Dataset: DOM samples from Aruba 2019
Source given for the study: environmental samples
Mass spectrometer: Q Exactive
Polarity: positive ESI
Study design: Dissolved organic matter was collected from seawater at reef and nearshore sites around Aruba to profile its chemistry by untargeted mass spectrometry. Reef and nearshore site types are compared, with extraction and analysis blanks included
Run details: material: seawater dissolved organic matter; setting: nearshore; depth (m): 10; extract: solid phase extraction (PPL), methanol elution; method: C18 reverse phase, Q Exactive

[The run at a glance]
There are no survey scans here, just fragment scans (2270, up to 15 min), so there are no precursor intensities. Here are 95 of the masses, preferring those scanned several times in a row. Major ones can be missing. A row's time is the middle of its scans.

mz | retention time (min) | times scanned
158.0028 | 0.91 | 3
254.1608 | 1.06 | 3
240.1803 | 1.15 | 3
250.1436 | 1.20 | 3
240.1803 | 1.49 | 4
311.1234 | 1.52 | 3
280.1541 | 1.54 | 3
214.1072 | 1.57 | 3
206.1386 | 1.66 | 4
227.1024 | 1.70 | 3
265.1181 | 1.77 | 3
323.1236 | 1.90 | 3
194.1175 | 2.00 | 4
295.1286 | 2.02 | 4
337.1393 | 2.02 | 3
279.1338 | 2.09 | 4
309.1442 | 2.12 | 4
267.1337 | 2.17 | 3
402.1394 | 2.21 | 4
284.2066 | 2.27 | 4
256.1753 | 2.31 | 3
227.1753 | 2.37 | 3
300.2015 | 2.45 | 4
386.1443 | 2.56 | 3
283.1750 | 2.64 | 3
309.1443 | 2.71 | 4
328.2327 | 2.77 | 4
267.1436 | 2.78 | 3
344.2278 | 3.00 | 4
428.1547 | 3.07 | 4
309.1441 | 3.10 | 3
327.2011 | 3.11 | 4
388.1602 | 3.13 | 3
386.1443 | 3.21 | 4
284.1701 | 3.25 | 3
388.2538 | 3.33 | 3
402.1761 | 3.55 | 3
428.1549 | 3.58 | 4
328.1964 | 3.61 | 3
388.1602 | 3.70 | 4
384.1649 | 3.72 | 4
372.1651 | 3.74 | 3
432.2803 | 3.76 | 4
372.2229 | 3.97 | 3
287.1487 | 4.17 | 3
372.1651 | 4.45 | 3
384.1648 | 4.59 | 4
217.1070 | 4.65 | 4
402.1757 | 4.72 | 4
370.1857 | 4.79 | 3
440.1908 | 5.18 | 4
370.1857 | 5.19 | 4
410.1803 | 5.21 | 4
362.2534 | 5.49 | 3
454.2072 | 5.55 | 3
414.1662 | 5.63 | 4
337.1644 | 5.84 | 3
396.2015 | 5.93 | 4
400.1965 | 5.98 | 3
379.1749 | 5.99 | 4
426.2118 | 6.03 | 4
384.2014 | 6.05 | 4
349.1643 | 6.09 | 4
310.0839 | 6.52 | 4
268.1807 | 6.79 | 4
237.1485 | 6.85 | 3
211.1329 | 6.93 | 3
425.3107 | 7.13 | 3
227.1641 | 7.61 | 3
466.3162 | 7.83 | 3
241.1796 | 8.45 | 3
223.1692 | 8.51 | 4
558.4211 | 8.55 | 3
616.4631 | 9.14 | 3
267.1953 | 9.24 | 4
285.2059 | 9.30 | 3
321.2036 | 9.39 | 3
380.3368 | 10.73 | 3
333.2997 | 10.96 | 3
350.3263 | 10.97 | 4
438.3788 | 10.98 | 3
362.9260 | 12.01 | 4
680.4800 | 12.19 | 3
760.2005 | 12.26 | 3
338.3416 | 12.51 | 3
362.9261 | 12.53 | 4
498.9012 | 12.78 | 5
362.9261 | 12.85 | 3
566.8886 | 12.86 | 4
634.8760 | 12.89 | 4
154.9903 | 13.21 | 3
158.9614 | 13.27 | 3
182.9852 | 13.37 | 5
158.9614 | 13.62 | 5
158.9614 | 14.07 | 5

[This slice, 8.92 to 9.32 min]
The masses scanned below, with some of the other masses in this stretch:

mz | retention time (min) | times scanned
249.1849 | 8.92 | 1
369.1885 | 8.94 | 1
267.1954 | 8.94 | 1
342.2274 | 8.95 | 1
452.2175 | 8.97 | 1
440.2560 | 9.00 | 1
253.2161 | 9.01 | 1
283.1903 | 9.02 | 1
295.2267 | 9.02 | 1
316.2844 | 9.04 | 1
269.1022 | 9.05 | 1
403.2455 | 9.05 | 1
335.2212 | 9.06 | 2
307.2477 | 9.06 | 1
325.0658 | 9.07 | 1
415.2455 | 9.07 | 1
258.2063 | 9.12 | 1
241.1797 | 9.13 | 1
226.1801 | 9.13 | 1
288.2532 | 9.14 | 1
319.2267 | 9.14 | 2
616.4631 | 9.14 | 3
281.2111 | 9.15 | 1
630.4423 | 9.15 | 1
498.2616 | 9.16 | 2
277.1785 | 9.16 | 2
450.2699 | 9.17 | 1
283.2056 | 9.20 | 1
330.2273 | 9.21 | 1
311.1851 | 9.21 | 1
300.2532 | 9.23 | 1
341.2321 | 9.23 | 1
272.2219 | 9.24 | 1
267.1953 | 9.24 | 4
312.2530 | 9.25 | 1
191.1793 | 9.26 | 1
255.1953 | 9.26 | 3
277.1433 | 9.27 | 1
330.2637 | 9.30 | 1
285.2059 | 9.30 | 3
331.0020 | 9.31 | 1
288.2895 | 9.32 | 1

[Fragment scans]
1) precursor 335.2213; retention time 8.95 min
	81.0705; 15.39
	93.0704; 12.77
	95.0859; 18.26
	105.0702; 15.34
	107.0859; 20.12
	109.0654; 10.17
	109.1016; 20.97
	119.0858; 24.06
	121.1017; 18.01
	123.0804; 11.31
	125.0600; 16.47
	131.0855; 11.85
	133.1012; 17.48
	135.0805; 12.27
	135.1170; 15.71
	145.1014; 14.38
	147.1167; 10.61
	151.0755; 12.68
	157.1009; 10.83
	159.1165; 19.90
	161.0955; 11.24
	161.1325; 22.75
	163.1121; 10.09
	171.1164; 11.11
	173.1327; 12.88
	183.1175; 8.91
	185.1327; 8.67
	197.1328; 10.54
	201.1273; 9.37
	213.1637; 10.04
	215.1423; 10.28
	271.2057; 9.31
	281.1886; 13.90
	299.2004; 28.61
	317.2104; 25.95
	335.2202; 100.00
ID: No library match. Formula: undetermined. Mass differences fit H2O to 317.2104, 2 H2O to 299.2004, CH2O2 + H2O to 271.2057. Low-mass fragments fit 173.1327 C13H17+, 163.1121 C11H15O+, 161.1325 C12H17+, 151.0755 C9H11O2+, 147.1167 C11H15+, 145.1014 C11H13+, 135.1170 C10H15+, 135.0805 C9H11O+, 133.1012 C10H13+, 131.0855 C10H11+, 125.0600 C7H9O2+, 123.0804 C8H11O+, 121.1017 C9H13+, 119.0858 C9H11+, 109.1016 C8H13+, 109.0654 C7H9O+, 107.0859 C8H11+, 105.0702 C8H9+, 95.0859 C7H11+, 93.0704 C7H9+.

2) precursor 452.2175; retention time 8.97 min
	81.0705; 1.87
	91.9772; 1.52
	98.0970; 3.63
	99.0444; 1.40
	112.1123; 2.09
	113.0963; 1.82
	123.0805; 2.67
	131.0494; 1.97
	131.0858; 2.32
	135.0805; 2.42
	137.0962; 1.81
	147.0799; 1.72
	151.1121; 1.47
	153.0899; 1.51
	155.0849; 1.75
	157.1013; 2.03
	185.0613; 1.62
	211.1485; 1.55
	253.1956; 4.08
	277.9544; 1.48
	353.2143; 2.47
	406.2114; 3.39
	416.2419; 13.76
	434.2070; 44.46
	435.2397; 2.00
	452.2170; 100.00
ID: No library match. Formula: undetermined. Mass differences fit H2O to 434.2070, HCl to 416.2419. Low-mass fragments fit 135.0805 C9H11O+, 131.0858 C10H11+, 123.0805 C8H11O+, 98.0970 C6H12N+.

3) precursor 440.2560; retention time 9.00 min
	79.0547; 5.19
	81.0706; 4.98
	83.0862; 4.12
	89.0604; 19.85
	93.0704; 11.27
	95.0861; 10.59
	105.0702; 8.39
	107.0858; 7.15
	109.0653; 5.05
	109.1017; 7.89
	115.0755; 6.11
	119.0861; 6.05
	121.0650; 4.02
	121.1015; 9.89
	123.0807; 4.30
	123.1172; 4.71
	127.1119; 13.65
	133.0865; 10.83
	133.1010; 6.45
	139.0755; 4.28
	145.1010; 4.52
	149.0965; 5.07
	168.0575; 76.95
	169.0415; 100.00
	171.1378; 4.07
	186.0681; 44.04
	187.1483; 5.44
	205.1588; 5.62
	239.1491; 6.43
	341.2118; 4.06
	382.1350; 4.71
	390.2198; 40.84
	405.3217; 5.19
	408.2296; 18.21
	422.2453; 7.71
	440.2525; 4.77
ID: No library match. Tentative formulas, best first: C23H39NO5P+ 0.84. The first would be C23H38NO5P as [M+H]+. Assuming C23H39NO5P+: assigned product ions: 422.2453 C23H37NO4P+, 408.2296 C22H35NO4P+, 390.2198 C22H33NO3P+, 205.1588 C14H21O+, 187.1483 C14H19+, 171.1378 C10H19O2+, 149.0965 C10H13O+, 145.1010 C11H13+, 139.0755 C8H11O2+, 133.1010 C10H13+, 127.1119 C8H15O+, 123.1172 C9H15+, 123.0807 C8H11O+, 121.1015 C9H13+, 121.0650 C8H9O+, 119.0861 C9H11+, 115.0755 C6H11O2+, 109.1017 C8H13+, 109.0653 C7H9O+, 107.0858 C8H11+, 105.0702 C8H9+, 95.0861 C7H11+, 93.0704 C7H9+, 83.0862 C6H11+, 81.0706 C6H9+, 79.0547 C6H7+. Mass differences fit CH4O to 408.2296.

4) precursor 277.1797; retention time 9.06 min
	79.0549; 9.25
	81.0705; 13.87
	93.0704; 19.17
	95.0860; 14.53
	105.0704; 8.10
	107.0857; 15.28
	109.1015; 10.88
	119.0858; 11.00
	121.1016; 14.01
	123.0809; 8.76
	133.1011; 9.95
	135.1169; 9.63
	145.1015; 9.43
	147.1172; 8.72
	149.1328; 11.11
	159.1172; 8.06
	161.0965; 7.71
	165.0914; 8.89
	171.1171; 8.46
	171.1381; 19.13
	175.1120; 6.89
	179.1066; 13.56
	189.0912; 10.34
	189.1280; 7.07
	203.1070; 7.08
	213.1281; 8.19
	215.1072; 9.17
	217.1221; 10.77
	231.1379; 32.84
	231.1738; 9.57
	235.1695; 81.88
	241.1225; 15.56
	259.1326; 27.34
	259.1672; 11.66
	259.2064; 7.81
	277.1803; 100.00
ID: Ion formula C17H25O3+; adduct and structure open.
Peaks: 79.0549 = C6H7+ loss of C11H18O3; 81.0705 = C6H9+ loss of C11H16O3; 93.0704 = C7H9+ loss of C10H16O3; 95.0860 = C7H11+ loss of C10H14O3; 105.0704 = C8H9+ loss of C9H16O3; 107.0857 = C8H11+ loss of C9H14O3; 109.1015 = C8H13+ loss of C9H12O3; 119.0858 = C9H11+ loss of C8H14O3; 121.1016 = C9H13+ loss of C8H12O3; 123.0809 = C8H11O+ loss of C9H14O2; 133.1011 = C10H13+ loss of C7H12O3; 135.1169 = C10H15+ loss of C7H10O3; 145.1015 = C11H13+ loss of C6H12O3; 147.1172 = C11H15+ loss of C6H10O3; 149.1328 = C11H17+ loss of C6H8O3; 159.1172 = C12H15+ loss of C5H10O3; 161.0965 = C11H13O+ loss of C6H12O2; 165.0914 = C10H13O2+ loss of C7H12O; 171.1171 = C13H15+ loss of C4H10O3; 171.1381 = C10H19O2+ loss of C7H6O; 175.1120 = C12H15O+ loss of C5H10O2; 179.1066 = C11H15O2+ loss of C6H10O; 189.0912 = C12H13O2+ loss of C5H12O; 189.1280 = C13H17O+ loss of C4H8O2; 203.1070 = C13H15O2+ loss of C4H10O; 213.1281 = C15H17O+; 215.1072 = C14H15O2+; 217.1221 = C14H17O2+ loss of C3H8O; 231.1379 = C15H19O2+ loss of C2H6O; 231.1738 = C16H23O+ loss of CH2O2; 235.1695 = C15H23O2+ loss of C2H2O; 277.1803 = C17H25O3+ (precursor)

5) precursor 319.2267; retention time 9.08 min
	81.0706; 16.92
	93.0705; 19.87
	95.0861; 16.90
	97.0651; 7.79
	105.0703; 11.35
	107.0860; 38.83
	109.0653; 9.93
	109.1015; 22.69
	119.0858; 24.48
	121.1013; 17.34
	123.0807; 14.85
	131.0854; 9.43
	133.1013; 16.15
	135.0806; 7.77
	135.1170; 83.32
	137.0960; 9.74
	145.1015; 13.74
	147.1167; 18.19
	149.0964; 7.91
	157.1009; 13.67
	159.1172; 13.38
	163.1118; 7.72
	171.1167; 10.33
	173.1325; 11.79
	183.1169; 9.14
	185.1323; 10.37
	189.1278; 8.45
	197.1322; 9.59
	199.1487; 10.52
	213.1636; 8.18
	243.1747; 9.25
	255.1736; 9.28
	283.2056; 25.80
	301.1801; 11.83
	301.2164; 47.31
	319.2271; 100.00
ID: Ion formula C20H31O3+; adduct and structure open.
Peaks: 81.0706 = C6H9+; 93.0705 = C7H9+; 95.0861 = C7H11+; 97.0651 = C6H9O+; 105.0703 = C8H9+; 107.0860 = C8H11+; 109.0653 = C7H9O+; 109.1015 = C8H13+; 119.0858 = C9H11+; 121.1013 = C9H13+ loss of C11H18O3; 123.0807 = C8H11O+ loss of C12H20O2; 131.0854 = C10H11+ loss of C10H20O3; 133.1013 = C10H13+ loss of C10H18O3; 135.0806 = C9H11O+ loss of C11H20O2; 135.1170 = C10H15+ loss of C10H16O3; 137.0960 = C9H13O+ loss of C11H18O2; 145.1015 = C11H13+ loss of C9H18O3; 147.1167 = C11H15+ loss of C9H16O3; 149.0964 = C10H13O+ loss of C10H18O2; 157.1009 = C12H13+ loss of C8H18O3; 159.1172 = C12H15+ loss of C8H16O3; 163.1118 = C11H15O+ loss of C9H16O2; 171.1167 = C13H15+ loss of C7H16O3; 173.1325 = C13H17+ loss of C7H14O3; 185.1323 = C14H17+ loss of C6H14O3; 189.1278 = C13H17O+ loss of C7H14O2; 199.1487 = C15H19+ loss of C5H12O3; 213.1636 = C16H21+ loss of C4H10O3; 243.1747 = C17H23O+ loss of C3H8O2; 283.2056 = C20H27O+ loss of 2 H2O; 301.2164 = C20H29O2+ loss of H2O; 319.2271 = C20H31O3+ (precursor)

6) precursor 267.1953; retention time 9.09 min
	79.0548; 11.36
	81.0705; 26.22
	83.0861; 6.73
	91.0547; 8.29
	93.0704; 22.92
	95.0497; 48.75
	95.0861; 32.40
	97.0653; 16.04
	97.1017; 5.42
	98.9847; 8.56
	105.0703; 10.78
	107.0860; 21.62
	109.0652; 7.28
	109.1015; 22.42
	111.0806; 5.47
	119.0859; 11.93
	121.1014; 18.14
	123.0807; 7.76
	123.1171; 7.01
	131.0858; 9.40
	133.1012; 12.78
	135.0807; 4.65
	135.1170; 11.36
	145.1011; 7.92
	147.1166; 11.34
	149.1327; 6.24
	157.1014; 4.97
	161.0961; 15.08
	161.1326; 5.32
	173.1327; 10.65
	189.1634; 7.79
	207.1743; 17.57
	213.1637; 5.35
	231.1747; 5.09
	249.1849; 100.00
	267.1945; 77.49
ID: Ion formula C16H27O3+; adduct and structure open.
Peaks: 79.0548 = C6H7+ loss of C10H20O3; 81.0705 = C6H9+ loss of C10H18O3; 83.0861 = C6H11+ loss of C10H16O3; 91.0547 = C7H7+ loss of C9H20O3; 93.0704 = C7H9+ loss of C9H18O3; 95.0497 = C6H7O+ loss of C10H20O2; 95.0861 = C7H11+ loss of C9H16O3; 97.0653 = C6H9O+ loss of C10H18O2; 97.1017 = C7H13+ loss of C9H14O3; 105.0703 = C8H9+ loss of C8H18O3; 107.0860 = C8H11+ loss of C8H16O3; 109.0652 = C7H9O+ loss of C9H18O2; 109.1015 = C8H13+ loss of C8H14O3; 111.0806 = C7H11O+ loss of C9H16O2; 119.0859 = C9H11+ loss of C7H16O3; 121.1014 = C9H13+ loss of C7H14O3; 123.0807 = C8H11O+ loss of C8H16O2; 123.1171 = C9H15+ loss of C7H12O3; 131.0858 = C10H11+; 133.1012 = C10H13+ loss of C6H14O3; 135.0807 = C9H11O+ loss of C7H16O2; 135.1170 = C10H15+ loss of C6H12O3; 145.1011 = C11H13+; 147.1166 = C11H15+ loss of C5H12O3; 149.1327 = C11H17+ loss of C5H10O3; 161.1326 = C12H17+ loss of C4H10O3; 173.1327 = C13H17+; 189.1634 = C14H21+ loss of C2H6O3; 207.1743 = C14H23O+ loss of C2H4O2; 213.1637 = C16H21+ loss of 3 H2O; 231.1747 = C16H23O+ loss of 2 H2O; 249.1849 = C16H25O2+ loss of H2O; 267.1945 = C16H27O3+ (precursor)

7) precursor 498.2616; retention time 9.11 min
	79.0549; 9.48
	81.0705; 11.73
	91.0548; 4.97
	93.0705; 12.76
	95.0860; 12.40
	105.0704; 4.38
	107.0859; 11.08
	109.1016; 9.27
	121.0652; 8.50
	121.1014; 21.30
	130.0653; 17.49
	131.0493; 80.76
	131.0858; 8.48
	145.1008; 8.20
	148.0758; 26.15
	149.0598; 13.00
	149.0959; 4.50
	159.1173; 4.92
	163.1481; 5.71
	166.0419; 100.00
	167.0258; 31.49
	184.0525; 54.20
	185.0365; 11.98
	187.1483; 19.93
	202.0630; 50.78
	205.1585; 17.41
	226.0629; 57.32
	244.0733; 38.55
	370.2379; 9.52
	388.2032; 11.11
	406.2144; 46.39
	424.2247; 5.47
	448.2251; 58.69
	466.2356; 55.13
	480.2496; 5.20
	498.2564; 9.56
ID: Level 4: C25H40NO7P | [M+H]+.
Peaks: 79.0549 = C6H7+; 81.0705 = C6H9+; 91.0548 = C7H7+; 93.0705 = C7H9+; 95.0860 = C7H11+; 105.0704 = C8H9+; 107.0859 = C8H11+; 109.1016 = C8H13+; 121.0652 = C8H9O+; 121.1014 = C9H13+; 130.0653 = C9H8N+; 131.0493 = C9H7O+; 131.0858 = C10H11+; 145.1008 = C11H13+; 148.0758 = C9H10NO+; 149.0598 = C9H9O2+; 149.0959 = C10H13O+; 159.1173 = C12H15+; 163.1481 = C12H19+; 185.0365 = C8H10O3P+; 187.1483 = C14H19+; 202.0630 = C8H13NO3P+; 205.1585 = C14H21O+; 226.0629 = C10H13NO3P+; 244.0733 = C10H15NO4P+; 370.2379 = C23H32NO3+; 388.2032 = C22H31NO3P+; 406.2144 = C22H33NO4P+ loss of C3H8O3; 424.2247 = C22H35NO5P+ loss of C3H6O2; 448.2251 = C24H35NO5P+; 466.2356 = C24H37NO6P+ loss of CH4O

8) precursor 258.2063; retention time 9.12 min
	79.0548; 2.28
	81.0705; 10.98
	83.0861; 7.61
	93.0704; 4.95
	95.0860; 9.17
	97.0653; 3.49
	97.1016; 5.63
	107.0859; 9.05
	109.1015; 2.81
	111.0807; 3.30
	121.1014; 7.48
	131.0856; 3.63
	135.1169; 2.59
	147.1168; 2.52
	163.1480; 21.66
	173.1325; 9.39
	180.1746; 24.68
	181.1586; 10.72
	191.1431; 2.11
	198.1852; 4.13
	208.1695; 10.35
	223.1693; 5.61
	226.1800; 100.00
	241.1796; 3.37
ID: Ion formula C14H28NO3+; adduct and structure open.
Peaks: 81.0705 = C6H9+ loss of C8H19NO3; 83.0861 = C6H11+ loss of C8H17NO3; 93.0704 = C7H9+; 95.0860 = C7H11+ loss of C7H17NO3; 97.1016 = C7H13+ loss of C7H15NO3; 107.0859 = C8H11+; 121.1014 = C9H13+; 163.1480 = C12H19+; 173.1325 = C13H17+; 180.1746 = C12H22N+ loss of C2H6O3; 181.1586 = C12H21O+ loss of C2H7NO2; 198.1852 = C12H24NO+ loss of C2H4O2; 208.1695 = C13H22NO+; 223.1693 = C14H23O2+ loss of H2O + NH3; 226.1800 = C13H24NO2+ loss of CH4O

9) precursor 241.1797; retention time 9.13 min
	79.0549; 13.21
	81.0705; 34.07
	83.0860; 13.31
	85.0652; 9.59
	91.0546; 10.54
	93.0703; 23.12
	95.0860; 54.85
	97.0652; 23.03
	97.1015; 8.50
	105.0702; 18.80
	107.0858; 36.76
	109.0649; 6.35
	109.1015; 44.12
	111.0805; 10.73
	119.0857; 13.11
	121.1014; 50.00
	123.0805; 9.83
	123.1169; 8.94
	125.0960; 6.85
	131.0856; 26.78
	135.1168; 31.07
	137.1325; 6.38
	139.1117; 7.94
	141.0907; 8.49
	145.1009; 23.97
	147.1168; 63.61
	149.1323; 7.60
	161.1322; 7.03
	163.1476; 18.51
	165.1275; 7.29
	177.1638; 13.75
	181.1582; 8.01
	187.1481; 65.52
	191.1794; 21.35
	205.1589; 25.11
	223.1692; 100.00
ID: A weak lead: FA 14:2;O, C14H24O3, [M+H]+.
Peaks: 79.0549 = C6H7+ loss of C8H18O3; 81.0705 = C6H9+ loss of C8H16O3; 83.0860 = C6H11+ loss of C8H14O3; 85.0652 = C5H9O+ loss of C9H16O2; 91.0546 = C7H7+; 93.0703 = C7H9+ loss of C7H16O3; 95.0860 = C7H11+ loss of C7H14O3; 97.0652 = C6H9O+ loss of C8H16O2; 97.1015 = C7H13+ loss of C7H12O3; 105.0702 = C8H9+; 107.0858 = C8H11+ loss of C6H14O3; 109.0649 = C7H9O+ loss of C7H16O2; 109.1015 = C8H13+ loss of C6H12O3; 111.0805 = C7H11O+ loss of C7H14O2; 119.0857 = C9H11+; 121.1014 = C9H13+ loss of C5H12O3; 123.0805 = C8H11O+ loss of C6H14O2; 123.1169 = C9H15+ loss of C5H10O3; 125.0960 = C8H13O+ loss of C6H12O2; 131.0856 = C10H11+; 135.1168 = C10H15+ loss of C4H10O3; 137.1325 = C10H17+ loss of C4H8O3; 139.1117 = C9H15O+ loss of C5H10O2; 141.0907 = C8H13O2+ loss of C6H12O; 145.1009 = C11H13+; 147.1168 = C11H15+; 149.1323 = C11H17+ loss of C3H8O3; 161.1322 = C12H17+; 163.1476 = C12H19+ loss of C2H6O3; 165.1275 = C11H17O+ loss of C3H8O2; 177.1638 = C13H21+ loss of CH2O2 + H2O; 181.1582 = C12H21O+ loss of C2H4O2; 187.1481 = C14H19+ loss of 3 H2O; 205.1589 = C14H21O+ loss of 2 H2O; 223.1692 = C14H23O2+ loss of H2O

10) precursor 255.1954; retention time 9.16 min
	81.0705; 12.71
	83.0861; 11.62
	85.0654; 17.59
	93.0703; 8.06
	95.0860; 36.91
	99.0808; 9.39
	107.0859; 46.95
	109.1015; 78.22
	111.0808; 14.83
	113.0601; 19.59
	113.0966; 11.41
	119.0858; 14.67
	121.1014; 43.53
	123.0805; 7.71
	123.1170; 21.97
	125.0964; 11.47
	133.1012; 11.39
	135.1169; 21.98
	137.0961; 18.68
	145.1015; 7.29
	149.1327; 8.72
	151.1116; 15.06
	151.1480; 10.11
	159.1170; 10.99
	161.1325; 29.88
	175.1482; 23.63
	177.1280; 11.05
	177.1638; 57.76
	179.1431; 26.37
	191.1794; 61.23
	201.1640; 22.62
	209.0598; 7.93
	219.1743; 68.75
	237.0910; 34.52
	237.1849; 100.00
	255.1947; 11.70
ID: Ion formula C15H27O3+; adduct and structure open.
Peaks: 81.0705 = C6H9+ loss of C9H18O3; 83.0861 = C6H11+ loss of C9H16O3; 85.0654 = C5H9O+ loss of C10H18O2; 93.0703 = C7H9+ loss of C8H18O3; 95.0860 = C7H11+ loss of C8H16O3; 99.0808 = C6H11O+ loss of C9H16O2; 107.0859 = C8H11+ loss of C7H16O3; 109.1015 = C8H13+ loss of C7H14O3; 111.0808 = C7H11O+ loss of C8H16O2; 113.0601 = C6H9O2+ loss of C9H18O; 113.0966 = C7H13O+ loss of C8H14O2; 119.0858 = C9H11+; 121.1014 = C9H13+ loss of C6H14O3; 123.0805 = C8H11O+ loss of C7H16O2; 123.1170 = C9H15+ loss of C6H12O3; 125.0964 = C8H13O+ loss of C7H14O2; 133.1012 = C10H13+; 135.1169 = C10H15+ loss of C5H12O3; 137.0961 = C9H13O+ loss of C6H14O2; 149.1327 = C11H17+ loss of C4H10O3; 151.1116 = C10H15O+ loss of C5H12O2; 151.1480 = C11H19+ loss of C4H8O3; 159.1170 = C12H15+; 161.1325 = C12H17+; 175.1482 = C13H19+; 177.1280 = C12H17O+; 177.1638 = C13H21+ loss of C2H6O3; 179.1431 = C12H19O+ loss of C3H8O2; 191.1794 = C14H23+ loss of CH2O2 + H2O; 201.1640 = C15H21+ loss of 3 H2O; 219.1743 = C15H23O+ loss of 2 H2O; 237.1849 = C15H25O2+ loss of H2O; 255.1947 = C15H27O3+ (precursor)

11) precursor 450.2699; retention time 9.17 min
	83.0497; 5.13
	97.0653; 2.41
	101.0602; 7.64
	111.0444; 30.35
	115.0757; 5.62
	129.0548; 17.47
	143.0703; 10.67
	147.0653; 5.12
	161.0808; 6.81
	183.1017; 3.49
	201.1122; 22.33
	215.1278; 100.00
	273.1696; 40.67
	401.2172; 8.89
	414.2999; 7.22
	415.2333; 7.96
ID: Ion C21H40NO9+, likely [M+NH4]+ of C21H36O9; structure open.
Peaks: 83.0497 = C5H7O+; 101.0602 = C5H9O2+; 111.0444 = C6H7O2+; 115.0757 = C6H11O2+; 129.0548 = C6H9O3+; 143.0703 = C7H11O3+; 147.0653 = C6H11O4+; 161.0808 = C7H13O4+; 201.1122 = C10H17O4+; 215.1278 = C11H19O4+; 273.1696 = C14H25O5+ loss of C7H15NO4; 401.2172 = C20H33O8+; 415.2333 = C21H35O8+ loss of H2O + NH3

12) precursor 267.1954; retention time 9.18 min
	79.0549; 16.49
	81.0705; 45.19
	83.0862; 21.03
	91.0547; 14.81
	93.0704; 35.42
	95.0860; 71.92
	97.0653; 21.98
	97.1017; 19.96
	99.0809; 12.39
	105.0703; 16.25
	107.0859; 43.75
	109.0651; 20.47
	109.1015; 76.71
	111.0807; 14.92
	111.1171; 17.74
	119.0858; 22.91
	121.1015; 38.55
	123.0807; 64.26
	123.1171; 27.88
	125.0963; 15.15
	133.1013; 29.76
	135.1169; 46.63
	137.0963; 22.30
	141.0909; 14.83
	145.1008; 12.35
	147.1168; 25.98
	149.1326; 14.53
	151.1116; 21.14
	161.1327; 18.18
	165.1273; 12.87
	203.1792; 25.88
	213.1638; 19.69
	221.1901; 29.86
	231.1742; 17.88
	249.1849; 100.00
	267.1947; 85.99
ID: Ion formula C16H27O3+; adduct and structure open.
Peaks: 79.0549 = C6H7+ loss of C10H20O3; 81.0705 = C6H9+ loss of C10H18O3; 83.0862 = C6H11+ loss of C10H16O3; 91.0547 = C7H7+ loss of C9H20O3; 93.0704 = C7H9+ loss of C9H18O3; 95.0860 = C7H11+ loss of C9H16O3; 97.0653 = C6H9O+ loss of C10H18O2; 97.1017 = C7H13+ loss of C9H14O3; 99.0809 = C6H11O+ loss of C10H16O2; 105.0703 = C8H9+ loss of C8H18O3; 107.0859 = C8H11+ loss of C8H16O3; 109.0651 = C7H9O+ loss of C9H18O2; 109.1015 = C8H13+ loss of C8H14O3; 111.0807 = C7H11O+ loss of C9H16O2; 111.1171 = C8H15+ loss of C8H12O3; 119.0858 = C9H11+ loss of C7H16O3; 121.1015 = C9H13+ loss of C7H14O3; 123.0807 = C8H11O+ loss of C8H16O2; 123.1171 = C9H15+ loss of C7H12O3; 125.0963 = C8H13O+ loss of C8H14O2; 133.1013 = C10H13+ loss of C6H14O3; 135.1169 = C10H15+ loss of C6H12O3; 137.0963 = C9H13O+ loss of C7H14O2; 141.0909 = C8H13O2+ loss of C8H14O; 145.1008 = C11H13+; 147.1168 = C11H15+ loss of C5H12O3; 149.1326 = C11H17+ loss of C5H10O3; 151.1116 = C10H15O+ loss of C6H12O2; 161.1327 = C12H17+ loss of C4H10O3; 165.1273 = C11H17O+ loss of C5H10O2; 203.1792 = C15H23+ loss of CH2O2 + H2O; 213.1638 = C16H21+ loss of 3 H2O; 221.1901 = C15H25O+ loss of CH2O2; 231.1742 = C16H23O+ loss of 2 H2O; 249.1849 = C16H25O2+ loss of H2O; 267.1947 = C16H27O3+ (precursor)

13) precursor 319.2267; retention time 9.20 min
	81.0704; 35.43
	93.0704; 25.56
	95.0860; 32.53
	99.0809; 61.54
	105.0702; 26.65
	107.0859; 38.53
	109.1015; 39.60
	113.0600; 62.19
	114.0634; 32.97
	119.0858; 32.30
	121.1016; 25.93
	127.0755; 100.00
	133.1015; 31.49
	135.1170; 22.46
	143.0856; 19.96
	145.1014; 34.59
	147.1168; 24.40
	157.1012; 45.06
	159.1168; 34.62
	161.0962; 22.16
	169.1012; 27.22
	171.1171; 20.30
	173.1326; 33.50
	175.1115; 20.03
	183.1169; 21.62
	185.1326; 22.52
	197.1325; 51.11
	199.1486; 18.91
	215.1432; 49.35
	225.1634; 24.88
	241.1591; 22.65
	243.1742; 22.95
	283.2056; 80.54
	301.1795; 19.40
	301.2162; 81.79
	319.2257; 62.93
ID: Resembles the [M+H]+ spectrum of androstanedione (CC12CCC3C(CCC4CC(=O)CCC43C)C1CCC2=O, m/z 289.2162); the precursor differs by +CH2O. Ion C20H31O3+, neutral C20H30O3. The link is tentative.
Peaks: 81.0704 = C6H9+; 93.0704 = C7H9+; 95.0860 = C7H11+; 99.0809 = C6H11O+; 105.0702 = C8H9+; 107.0859 = C8H11+; 109.1015 = C8H13+; 119.0858 = C9H11+; 121.1016 = C9H13+ loss of C11H18O3; 127.0755 = C7H11O2+ loss of C13H20O; 133.1015 = C10H13+ loss of C10H18O3; 135.1170 = C10H15+ loss of C10H16O3; 143.0856 = C11H11+ loss of C9H20O3; 145.1014 = C11H13+ loss of C9H18O3; 147.1168 = C11H15+ loss of C9H16O3; 157.1012 = C12H13+ loss of C8H18O3; 159.1168 = C12H15+ loss of C8H16O3; 161.0962 = C11H13O+ loss of C9H18O2; 169.1012 = C13H13+; 171.1171 = C13H15+ loss of C7H16O3; 173.1326 = C13H17+ loss of C7H14O3; 175.1115 = C12H15O+ loss of C8H16O2; 185.1326 = C14H17+ loss of C6H14O3; 215.1432 = C15H19O+ loss of C5H12O2; 241.1591 = C17H21O+; 243.1742 = C17H23O+ loss of C3H8O2; 283.2056 = C20H27O+ loss of 2 H2O; 301.2162 = C20H29O2+ loss of H2O; 319.2257 = C20H31O3+ (precursor)

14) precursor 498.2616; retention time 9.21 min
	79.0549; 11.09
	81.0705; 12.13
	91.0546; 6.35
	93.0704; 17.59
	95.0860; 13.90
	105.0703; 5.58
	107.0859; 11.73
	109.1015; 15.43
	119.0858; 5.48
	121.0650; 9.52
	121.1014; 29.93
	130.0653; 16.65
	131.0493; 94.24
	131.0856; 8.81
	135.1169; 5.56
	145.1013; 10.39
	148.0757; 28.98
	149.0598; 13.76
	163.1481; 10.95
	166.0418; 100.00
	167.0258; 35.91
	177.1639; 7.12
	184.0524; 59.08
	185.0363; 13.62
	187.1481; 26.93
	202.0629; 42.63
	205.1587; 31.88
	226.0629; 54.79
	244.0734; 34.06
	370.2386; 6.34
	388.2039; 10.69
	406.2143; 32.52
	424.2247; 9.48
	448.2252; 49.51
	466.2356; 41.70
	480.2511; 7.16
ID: Formula C25H40NO7P ([M+H]+), rings plus double bonds: 7. No structure assigned.
Peaks: 79.0549 = C6H7+; 81.0705 = C6H9+; 91.0546 = C7H7+; 93.0704 = C7H9+; 95.0860 = C7H11+; 105.0703 = C8H9+; 107.0859 = C8H11+; 109.1015 = C8H13+; 119.0858 = C9H11+; 121.0650 = C8H9O+; 121.1014 = C9H13+; 130.0653 = C9H8N+; 131.0493 = C9H7O+; 131.0856 = C10H11+; 135.1169 = C10H15+; 145.1013 = C11H13+; 148.0757 = C9H10NO+; 149.0598 = C9H9O2+; 163.1481 = C12H19+; 177.1639 = C13H21+; 185.0363 = C8H10O3P+; 187.1481 = C14H19+; 202.0629 = C8H13NO3P+; 205.1587 = C14H21O+; 226.0629 = C10H13NO3P+; 244.0734 = C10H15NO4P+; 370.2386 = C23H32NO3+; 388.2039 = C22H31NO3P+; 406.2143 = C22H33NO4P+ loss of C3H8O3; 424.2247 = C22H35NO5P+ loss of C3H6O2; 448.2252 = C24H35NO5P+; 466.2356 = C24H37NO6P+ loss of CH4O; 480.2511 = C25H39NO6P+ loss of H2O

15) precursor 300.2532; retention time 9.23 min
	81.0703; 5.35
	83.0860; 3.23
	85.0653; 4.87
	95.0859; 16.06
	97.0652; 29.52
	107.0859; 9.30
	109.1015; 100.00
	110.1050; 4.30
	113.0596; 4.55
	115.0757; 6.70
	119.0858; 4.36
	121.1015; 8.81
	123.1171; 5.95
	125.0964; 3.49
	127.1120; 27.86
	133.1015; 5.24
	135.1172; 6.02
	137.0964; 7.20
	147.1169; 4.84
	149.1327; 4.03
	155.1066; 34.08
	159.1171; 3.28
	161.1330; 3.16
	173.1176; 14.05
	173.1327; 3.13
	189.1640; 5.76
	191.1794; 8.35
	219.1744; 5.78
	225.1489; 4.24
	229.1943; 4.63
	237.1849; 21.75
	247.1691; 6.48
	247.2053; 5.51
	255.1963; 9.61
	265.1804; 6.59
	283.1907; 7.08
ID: Ion C17H34NO3+, likely [M+NH4]+ of C17H30O3; structure open.
Peaks: 81.0703 = C6H9+; 85.0653 = C5H9O+; 95.0859 = C7H11+; 97.0652 = C6H9O+; 107.0859 = C8H11+; 109.1015 = C8H13+ loss of C9H21NO3; 113.0596 = C6H9O2+ loss of C11H25NO; 115.0757 = C6H11O2+ loss of C11H23NO; 119.0858 = C9H11+; 121.1015 = C9H13+; 123.1171 = C9H15+ loss of C8H19NO3; 127.1120 = C8H15O+ loss of C9H19NO2; 133.1015 = C10H13+; 135.1172 = C10H15+; 137.0964 = C9H13O+; 147.1169 = C11H15+; 149.1327 = C11H17+; 155.1066 = C9H15O2+ loss of C8H19NO; 173.1176 = C9H17O3+ loss of C8H17N; 189.1640 = C14H21+; 191.1794 = C14H23+; 219.1744 = C15H23O+; 237.1849 = C15H25O2+; 247.2053 = C17H27O+ loss of 2 H2O + NH3; 255.1963 = C15H27O3+ loss of C2H7N

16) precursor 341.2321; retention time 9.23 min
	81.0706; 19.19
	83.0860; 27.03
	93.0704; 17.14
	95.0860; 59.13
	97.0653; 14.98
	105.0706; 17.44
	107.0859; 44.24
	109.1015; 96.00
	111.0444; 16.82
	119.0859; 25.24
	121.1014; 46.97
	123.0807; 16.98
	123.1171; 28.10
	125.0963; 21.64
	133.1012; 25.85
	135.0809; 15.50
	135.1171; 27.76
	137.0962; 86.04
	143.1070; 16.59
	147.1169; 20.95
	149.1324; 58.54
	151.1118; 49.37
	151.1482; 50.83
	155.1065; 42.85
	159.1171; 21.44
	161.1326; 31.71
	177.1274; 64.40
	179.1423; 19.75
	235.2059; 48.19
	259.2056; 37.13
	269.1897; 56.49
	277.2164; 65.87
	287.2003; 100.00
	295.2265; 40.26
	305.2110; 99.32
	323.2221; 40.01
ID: Ion C19H33O5+, likely [M+H]+ of C19H32O5; structure open.
Peaks: 81.0706 = C6H9+; 83.0860 = C6H11+; 93.0704 = C7H9+; 95.0860 = C7H11+; 97.0653 = C6H9O+; 105.0706 = C8H9+; 107.0859 = C8H11+; 109.1015 = C8H13+; 111.0444 = C6H7O2+; 119.0859 = C9H11+; 121.1014 = C9H13+; 123.0807 = C8H11O+; 123.1171 = C9H15+; 125.0963 = C8H13O+; 133.1012 = C10H13+; 135.0809 = C9H11O+; 135.1171 = C10H15+; 137.0962 = C9H13O+; 143.1070 = C8H15O2+ loss of C11H18O3; 147.1169 = C11H15+ loss of C8H18O5; 149.1324 = C11H17+ loss of C8H16O5; 151.1118 = C10H15O+ loss of C9H18O4; 151.1482 = C11H19+ loss of C8H14O5; 155.1065 = C9H15O2+ loss of C10H18O3; 159.1171 = C12H15+; 161.1326 = C12H17+ loss of C7H16O5; 177.1274 = C12H17O+ loss of C7H16O4; 235.2059 = C16H27O+ loss of C3H6O4; 259.2056 = C18H27O+; 269.1897 = C19H25O+; 277.2164 = C18H29O2+ loss of CH2O2 + H2O; 287.2003 = C19H27O2+ loss of 3 H2O; 295.2265 = C18H31O3+ loss of CH2O2; 305.2110 = C19H29O3+ loss of 2 H2O; 323.2221 = C19H31O4+ loss of H2O

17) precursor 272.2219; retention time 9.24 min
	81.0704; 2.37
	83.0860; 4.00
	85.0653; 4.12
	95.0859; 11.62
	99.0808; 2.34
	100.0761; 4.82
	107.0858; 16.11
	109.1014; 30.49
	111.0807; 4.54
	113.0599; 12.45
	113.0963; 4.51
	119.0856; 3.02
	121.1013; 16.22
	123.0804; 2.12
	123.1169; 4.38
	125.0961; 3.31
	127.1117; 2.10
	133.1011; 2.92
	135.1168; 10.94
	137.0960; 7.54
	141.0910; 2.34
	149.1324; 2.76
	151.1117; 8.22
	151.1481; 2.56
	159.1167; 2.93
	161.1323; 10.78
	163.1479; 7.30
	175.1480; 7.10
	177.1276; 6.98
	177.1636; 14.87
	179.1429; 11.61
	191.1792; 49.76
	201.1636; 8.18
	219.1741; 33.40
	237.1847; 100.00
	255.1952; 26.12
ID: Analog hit: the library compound | C=CC(C)(O)CCC=C(C)C1CC=C(C)C(=O)O1 | [M+NH4]+ | delta +4.0313 | +H4. So [M+NH4]+ of C15H26O3. The formula is firmer than the structure.
Peaks: 81.0704 = C6H9+ loss of C9H21NO3; 95.0859 = C7H11+ loss of C8H19NO3; 99.0808 = C6H11O+ loss of C9H19NO2; 107.0858 = C8H11+; 109.1014 = C8H13+ loss of C7H17NO3; 111.0807 = C7H11O+ loss of C8H19NO2; 113.0599 = C6H9O2+ loss of C9H21NO; 113.0963 = C7H13O+ loss of C8H17NO2; 119.0856 = C9H11+; 121.1013 = C9H13+; 123.0804 = C8H11O+; 123.1169 = C9H15+ loss of C6H15NO3; 125.0961 = C8H13O+ loss of C7H17NO2; 127.1117 = C8H15O+ loss of C7H15NO2; 133.1011 = C10H13+; 135.1168 = C10H15+; 137.0960 = C9H13O+; 141.0910 = C8H13O2+ loss of C7H17NO; 149.1324 = C11H17+; 151.1481 = C11H19+ loss of C4H11NO3; 159.1167 = C12H15+; 161.1323 = C12H17+; 163.1479 = C12H19+; 175.1480 = C13H19+; 177.1276 = C12H17O+; 177.1636 = C13H21+; 191.1792 = C14H23+; 201.1636 = C15H21+; 219.1741 = C15H23O+ loss of 2 H2O + NH3; 237.1847 = C15H25O2+ loss of H2O + NH3

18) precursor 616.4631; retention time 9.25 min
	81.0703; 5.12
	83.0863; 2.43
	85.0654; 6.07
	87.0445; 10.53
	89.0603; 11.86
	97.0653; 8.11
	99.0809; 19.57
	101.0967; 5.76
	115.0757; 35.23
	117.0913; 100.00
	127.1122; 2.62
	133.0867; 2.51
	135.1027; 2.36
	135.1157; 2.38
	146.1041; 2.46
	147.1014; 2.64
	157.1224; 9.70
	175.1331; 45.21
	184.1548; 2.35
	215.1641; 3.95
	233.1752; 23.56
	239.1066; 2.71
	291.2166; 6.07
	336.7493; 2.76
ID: PPG (10), CC(O)COC(C)COC(C)COC(C)COC(C)COC(C)COC(C)COC(C)COC(C)COC(C)CO or a close isomer (C30H62O11, [M+NH4]+). Likely class: Organooxygen compounds.
Structure candidates for C30H62O11 [M+NH4]+, most likely first: PPG (10), CC(O)COC(C)COC(C)COC(C)COC(C)COC(C)COC(C)COC(C)COC(C)COC(C)CO, p=0.47; CC(O)COC(C)COC(C)COC(C)COC(C)COCC(C)OCC(C)OCC(C)OCC(C)OCC(C)O, p=0.10; none of these, p=0.43
Peaks: 81.0703 = C6H9+; 85.0654 = C5H9O+; 87.0445 = C4H7O2+; 89.0603 = C4H9O2+; 97.0653 = C6H9O+; 99.0809 = C6H11O+; 101.0967 = C6H13O+; 115.0757 = C6H11O2+; 117.0913 = C6H13O2+; 157.1224 = C9H17O2+; 175.1331 = C9H19O3+; 233.1752 = C12H25O4+; 291.2166 = C15H31O5+

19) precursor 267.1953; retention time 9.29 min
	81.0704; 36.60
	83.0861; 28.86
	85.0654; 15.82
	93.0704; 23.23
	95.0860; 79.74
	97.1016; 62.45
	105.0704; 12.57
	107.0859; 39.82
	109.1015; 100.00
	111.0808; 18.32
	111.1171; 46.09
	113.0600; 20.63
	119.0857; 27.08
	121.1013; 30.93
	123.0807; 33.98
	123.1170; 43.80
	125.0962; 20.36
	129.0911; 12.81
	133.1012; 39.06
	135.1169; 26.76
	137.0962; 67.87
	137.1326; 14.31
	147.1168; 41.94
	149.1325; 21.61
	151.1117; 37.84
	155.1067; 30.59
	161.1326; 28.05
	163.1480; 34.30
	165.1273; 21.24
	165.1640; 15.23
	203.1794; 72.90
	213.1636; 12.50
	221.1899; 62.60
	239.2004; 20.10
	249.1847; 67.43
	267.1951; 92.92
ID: Ion formula C16H27O3+; adduct and structure open.
Peaks: 81.0704 = C6H9+ loss of C10H18O3; 83.0861 = C6H11+ loss of C10H16O3; 85.0654 = C5H9O+ loss of C11H18O2; 93.0704 = C7H9+ loss of C9H18O3; 95.0860 = C7H11+ loss of C9H16O3; 97.1016 = C7H13+ loss of C9H14O3; 105.0704 = C8H9+ loss of C8H18O3; 107.0859 = C8H11+ loss of C8H16O3; 109.1015 = C8H13+ loss of C8H14O3; 111.0808 = C7H11O+ loss of C9H16O2; 111.1171 = C8H15+ loss of C8H12O3; 113.0600 = C6H9O2+ loss of C10H18O; 119.0857 = C9H11+ loss of C7H16O3; 121.1013 = C9H13+ loss of C7H14O3; 123.0807 = C8H11O+ loss of C8H16O2; 123.1170 = C9H15+ loss of C7H12O3; 125.0962 = C8H13O+ loss of C8H14O2; 129.0911 = C7H13O2+ loss of C9H14O; 133.1012 = C10H13+ loss of C6H14O3; 135.1169 = C10H15+ loss of C6H12O3; 137.0962 = C9H13O+ loss of C7H14O2; 137.1326 = C10H17+ loss of C6H10O3; 147.1168 = C11H15+ loss of C5H12O3; 149.1325 = C11H17+ loss of C5H10O3; 151.1117 = C10H15O+ loss of C6H12O2; 155.1067 = C9H15O2+ loss of C7H12O; 161.1326 = C12H17+ loss of C4H10O3; 163.1480 = C12H19+ loss of C4H8O3; 165.1273 = C11H17O+ loss of C5H10O2; 165.1640 = C12H21+ loss of C4H6O3; 203.1794 = C15H23+ loss of CH2O2 + H2O; 213.1636 = C16H21+ loss of 3 H2O; 221.1899 = C15H25O+ loss of CH2O2; 239.2004 = C15H27O2+ loss of CO; 249.1847 = C16H25O2+ loss of H2O; 267.1951 = C16H27O3+ (precursor)

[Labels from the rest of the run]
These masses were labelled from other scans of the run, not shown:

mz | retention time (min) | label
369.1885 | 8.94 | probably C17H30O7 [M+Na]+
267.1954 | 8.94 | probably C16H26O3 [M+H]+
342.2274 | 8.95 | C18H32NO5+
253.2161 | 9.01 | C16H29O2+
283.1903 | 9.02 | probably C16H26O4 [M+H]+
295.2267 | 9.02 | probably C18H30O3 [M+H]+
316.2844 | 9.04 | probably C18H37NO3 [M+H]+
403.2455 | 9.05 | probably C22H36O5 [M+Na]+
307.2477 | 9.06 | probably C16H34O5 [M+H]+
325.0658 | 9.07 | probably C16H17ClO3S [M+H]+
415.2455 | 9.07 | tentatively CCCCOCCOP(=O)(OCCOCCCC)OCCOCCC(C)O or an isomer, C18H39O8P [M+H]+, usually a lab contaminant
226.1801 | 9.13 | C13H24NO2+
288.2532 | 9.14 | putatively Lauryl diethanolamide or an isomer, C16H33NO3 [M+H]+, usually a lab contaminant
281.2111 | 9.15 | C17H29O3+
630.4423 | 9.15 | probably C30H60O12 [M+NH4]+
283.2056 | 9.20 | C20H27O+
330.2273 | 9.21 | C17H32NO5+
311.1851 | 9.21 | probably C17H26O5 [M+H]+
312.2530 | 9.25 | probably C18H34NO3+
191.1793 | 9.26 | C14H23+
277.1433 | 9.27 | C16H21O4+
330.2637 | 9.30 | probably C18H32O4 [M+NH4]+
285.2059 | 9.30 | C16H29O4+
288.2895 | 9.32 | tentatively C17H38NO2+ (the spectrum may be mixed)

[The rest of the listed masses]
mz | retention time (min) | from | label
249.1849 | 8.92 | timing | probably [M+H-H2O]+ of the molecule that gives 267.1954 (C16H26O3)
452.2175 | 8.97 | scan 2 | unlabelled
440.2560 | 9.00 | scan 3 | unlabelled
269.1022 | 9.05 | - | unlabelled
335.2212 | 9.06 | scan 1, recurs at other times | unlabelled (perhaps background, or a peak's tail)
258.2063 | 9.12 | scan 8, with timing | probably [M+NH4]+ of the molecule that gives 241.1797 (tentatively FA 14:2;O)
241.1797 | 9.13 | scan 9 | tentatively FA 14:2;O, C14H24O3 [M+H]+
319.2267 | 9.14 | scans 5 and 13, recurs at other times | probably C20H30O3 [M+H]+ (perhaps background, or a peak's tail)
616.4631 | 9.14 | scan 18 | PPG (10) or an isomer, C30H62O11 [M+NH4]+, usually a lab contaminant
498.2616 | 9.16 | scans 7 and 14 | probably C25H40NO7P [M+H]+
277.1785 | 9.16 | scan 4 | C17H25O3+
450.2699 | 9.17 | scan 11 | probably C21H36O9 [M+NH4]+
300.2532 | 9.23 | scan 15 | probably C17H30O3 [M+NH4]+
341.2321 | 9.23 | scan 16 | probably C19H32O5 [M+H]+
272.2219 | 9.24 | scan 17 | probably C15H26O3 [M+NH4]+
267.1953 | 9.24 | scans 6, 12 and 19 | C16H27O3+
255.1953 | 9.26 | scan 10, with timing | probably [M+H]+ of the molecule that gives 272.2219 (C15H26O3)
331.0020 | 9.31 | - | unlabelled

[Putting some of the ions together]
- At 8.94 min, 2 masses probably come from one molecule, C16H26O3: 267.1954 [M+H]+ and 249.1849 [M+H-H2O]+.
- At 9.13 min, 2 masses probably come from one molecule, tentatively FA 14:2;O (C14H24O3): 241.1797 [M+H]+ and 258.2063 [M+NH4]+.
- At 9.24 min, 2 masses probably come from one molecule, C15H26O3: 272.2219 [M+NH4]+ and 255.1953 [M+H]+.